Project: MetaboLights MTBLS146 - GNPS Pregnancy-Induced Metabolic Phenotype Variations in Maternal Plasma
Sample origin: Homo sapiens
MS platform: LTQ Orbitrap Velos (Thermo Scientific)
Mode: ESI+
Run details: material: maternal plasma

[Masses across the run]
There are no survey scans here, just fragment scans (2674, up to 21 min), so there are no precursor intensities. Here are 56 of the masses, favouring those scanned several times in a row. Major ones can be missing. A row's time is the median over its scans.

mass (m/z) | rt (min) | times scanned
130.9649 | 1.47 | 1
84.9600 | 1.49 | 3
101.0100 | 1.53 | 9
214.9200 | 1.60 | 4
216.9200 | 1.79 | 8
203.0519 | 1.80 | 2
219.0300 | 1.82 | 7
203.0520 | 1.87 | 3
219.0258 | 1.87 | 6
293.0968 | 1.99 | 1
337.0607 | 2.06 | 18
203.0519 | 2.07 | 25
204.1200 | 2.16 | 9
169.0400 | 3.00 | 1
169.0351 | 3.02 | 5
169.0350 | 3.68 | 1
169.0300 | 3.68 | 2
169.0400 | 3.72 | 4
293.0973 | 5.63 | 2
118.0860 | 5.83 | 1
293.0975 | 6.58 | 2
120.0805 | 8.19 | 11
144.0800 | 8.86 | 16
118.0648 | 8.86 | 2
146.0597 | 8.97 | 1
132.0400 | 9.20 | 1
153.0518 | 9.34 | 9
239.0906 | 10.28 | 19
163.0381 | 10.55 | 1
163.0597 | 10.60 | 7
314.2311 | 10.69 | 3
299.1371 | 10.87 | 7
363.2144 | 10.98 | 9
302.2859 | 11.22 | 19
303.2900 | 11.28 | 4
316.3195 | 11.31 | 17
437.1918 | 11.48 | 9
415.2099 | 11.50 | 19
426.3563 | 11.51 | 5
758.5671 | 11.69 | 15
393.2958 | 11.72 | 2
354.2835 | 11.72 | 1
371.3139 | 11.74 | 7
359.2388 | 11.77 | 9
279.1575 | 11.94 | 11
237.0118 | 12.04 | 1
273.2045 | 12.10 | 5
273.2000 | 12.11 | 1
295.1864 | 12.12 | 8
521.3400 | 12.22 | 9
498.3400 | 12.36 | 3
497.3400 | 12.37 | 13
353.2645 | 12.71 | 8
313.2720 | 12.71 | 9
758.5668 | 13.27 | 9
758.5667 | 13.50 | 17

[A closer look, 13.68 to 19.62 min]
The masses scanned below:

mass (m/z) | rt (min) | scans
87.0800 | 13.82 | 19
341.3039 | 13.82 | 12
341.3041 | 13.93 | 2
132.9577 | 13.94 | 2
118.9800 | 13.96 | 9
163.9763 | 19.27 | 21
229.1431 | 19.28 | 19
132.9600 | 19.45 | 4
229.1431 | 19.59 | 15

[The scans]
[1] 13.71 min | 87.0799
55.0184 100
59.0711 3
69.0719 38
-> Tentative composition C5H11O+. This scan alone may not settle the call. Much of the strong signal is not assigned to this ion.

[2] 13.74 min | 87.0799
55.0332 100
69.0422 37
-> Tentative composition C5H11O+. This scan alone may not settle the call. Much of the strong signal is not assigned to this ion.

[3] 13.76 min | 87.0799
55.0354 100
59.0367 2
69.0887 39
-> The ion is C5H11O+. This scan alone may not settle the call. Much of the strong signal is not assigned to this ion.

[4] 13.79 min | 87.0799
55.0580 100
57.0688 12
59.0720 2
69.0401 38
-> The ion is C5H11O+. This scan alone may not settle the call. Much of the strong signal is not assigned to this ion.

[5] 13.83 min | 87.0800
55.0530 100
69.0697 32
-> Tentative composition C5H11O+.
Candidates for C5H10O [M+H]+, with the chance of each:
  25% 3-Pentanone, CCC(=O)CC
  13% Isovaleraldehyde, CC(C)CC=O
  10% Pentanal, CCCCC=O
  8% 2-methylbutanal, CCC(C)C=O
  44% other

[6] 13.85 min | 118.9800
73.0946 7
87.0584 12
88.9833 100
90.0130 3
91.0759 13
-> Reads as inorganic or metal-containing ion. This scan alone may not settle the call.

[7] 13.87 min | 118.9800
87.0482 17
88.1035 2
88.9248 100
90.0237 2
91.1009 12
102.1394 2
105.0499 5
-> Reads as inorganic or metal-containing ion. This scan alone may not settle the call.

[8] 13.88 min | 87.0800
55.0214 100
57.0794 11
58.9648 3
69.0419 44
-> Tentative composition C5H11O+. This scan alone may not settle the call. Much of the strong signal is not assigned to this ion.

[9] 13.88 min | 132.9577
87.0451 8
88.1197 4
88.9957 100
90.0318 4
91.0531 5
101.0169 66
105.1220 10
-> Reads as inorganic or metal-containing ion. This scan alone may not settle the call.

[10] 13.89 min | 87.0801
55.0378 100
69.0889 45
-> The ion is C5H11O+. This scan alone may not settle the call. Much of the strong signal is not assigned to this ion.

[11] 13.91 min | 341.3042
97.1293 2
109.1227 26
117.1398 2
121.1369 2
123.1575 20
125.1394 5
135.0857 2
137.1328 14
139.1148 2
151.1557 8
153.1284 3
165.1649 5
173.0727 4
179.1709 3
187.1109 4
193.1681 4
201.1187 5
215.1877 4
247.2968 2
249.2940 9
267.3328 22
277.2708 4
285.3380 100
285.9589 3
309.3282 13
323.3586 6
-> Tentative composition C21H41O3+. This scan alone may not settle the call. Much of the strong signal is not assigned to this ion.

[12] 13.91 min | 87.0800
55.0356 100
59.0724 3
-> The ion is C5H11O+. This scan alone may not settle the call. Much of the strong signal is not assigned to this ion.

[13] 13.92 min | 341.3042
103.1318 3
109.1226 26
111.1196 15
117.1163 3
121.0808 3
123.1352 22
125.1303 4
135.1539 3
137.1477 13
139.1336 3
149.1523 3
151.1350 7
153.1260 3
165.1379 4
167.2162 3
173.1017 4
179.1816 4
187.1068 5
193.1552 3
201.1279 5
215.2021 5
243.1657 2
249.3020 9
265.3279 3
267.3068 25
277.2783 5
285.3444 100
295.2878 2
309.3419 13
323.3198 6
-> Tentative composition C21H41O3+. This scan alone may not settle the call. Much of the strong signal is not assigned to this ion.

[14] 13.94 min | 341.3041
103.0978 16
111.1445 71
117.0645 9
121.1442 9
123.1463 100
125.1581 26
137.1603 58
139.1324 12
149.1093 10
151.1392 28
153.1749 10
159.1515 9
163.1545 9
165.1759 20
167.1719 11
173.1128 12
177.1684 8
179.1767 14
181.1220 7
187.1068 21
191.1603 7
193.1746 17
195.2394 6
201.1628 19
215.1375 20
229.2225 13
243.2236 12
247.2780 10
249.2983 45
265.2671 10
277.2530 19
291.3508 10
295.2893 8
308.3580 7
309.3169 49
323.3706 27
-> Tentative composition C21H41O3+. This scan alone may not settle the call. Much of the strong signal is not assigned to this ion.

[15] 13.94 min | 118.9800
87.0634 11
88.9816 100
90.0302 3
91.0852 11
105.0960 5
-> Reads as inorganic or metal-containing ion. This scan alone may not settle the call.

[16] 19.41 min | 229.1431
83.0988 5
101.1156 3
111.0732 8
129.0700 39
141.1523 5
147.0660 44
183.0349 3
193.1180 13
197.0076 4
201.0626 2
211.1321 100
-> Tentative composition C12H21O4+. This scan alone may not settle the call.

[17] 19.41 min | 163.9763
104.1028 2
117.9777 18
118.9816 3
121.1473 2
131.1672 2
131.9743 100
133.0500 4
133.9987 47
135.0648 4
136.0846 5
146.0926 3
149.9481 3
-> Reads as inorganic or metal-containing ion. This scan alone may not settle the call.

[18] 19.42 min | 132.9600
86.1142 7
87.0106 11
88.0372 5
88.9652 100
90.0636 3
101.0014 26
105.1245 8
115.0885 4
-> Reads as inorganic or metal-containing ion. This scan alone may not settle the call.

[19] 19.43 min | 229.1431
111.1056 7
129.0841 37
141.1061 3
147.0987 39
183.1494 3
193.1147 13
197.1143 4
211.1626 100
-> Tentative composition C12H21O4+. This scan alone may not settle the call. Much of the strong signal is not assigned to this ion.

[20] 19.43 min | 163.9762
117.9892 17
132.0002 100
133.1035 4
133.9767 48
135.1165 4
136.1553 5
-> Reads as inorganic or metal-containing ion. This scan alone may not settle the call.

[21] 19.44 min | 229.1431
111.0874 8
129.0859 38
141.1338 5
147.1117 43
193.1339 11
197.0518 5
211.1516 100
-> Tentative composition C12H21O4+. This scan alone may not settle the call. Much of the strong signal is not assigned to this ion.

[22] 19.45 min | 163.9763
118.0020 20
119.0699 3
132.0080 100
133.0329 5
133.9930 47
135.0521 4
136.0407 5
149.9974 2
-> Reads as inorganic or metal-containing ion. This scan alone may not settle the call.

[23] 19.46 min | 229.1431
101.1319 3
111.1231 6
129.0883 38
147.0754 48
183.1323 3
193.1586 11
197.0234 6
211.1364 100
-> Tentative composition C12H21O4+. This scan alone may not settle the call.

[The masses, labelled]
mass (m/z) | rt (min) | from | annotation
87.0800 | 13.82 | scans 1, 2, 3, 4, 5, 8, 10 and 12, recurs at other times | tentatively C5H11O+ (the spectrum may be mixed) (perhaps background, or a peak's tail)
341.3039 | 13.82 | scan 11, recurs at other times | tentatively C21H41O3+ (the spectrum may be mixed) (perhaps background, or a peak's tail)
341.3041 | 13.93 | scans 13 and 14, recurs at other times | tentatively C21H41O3+ (the spectrum may be mixed) (perhaps background, or a peak's tail)
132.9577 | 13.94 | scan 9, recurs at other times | probably an inorganic or metal-containing ion (perhaps background, or a peak's tail)
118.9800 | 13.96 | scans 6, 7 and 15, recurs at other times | probably an inorganic or metal-containing ion (perhaps background, or a peak's tail)
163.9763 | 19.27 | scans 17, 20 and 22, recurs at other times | probably an inorganic or metal-containing ion (perhaps background, or a peak's tail)
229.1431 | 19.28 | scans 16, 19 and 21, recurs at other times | tentatively C12H21O4+ (perhaps background, or a peak's tail)
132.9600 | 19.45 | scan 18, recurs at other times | probably an inorganic or metal-containing ion (perhaps background, or a peak's tail)
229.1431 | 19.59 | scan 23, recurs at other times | tentatively C12H21O4+ (perhaps background, or a peak's tail)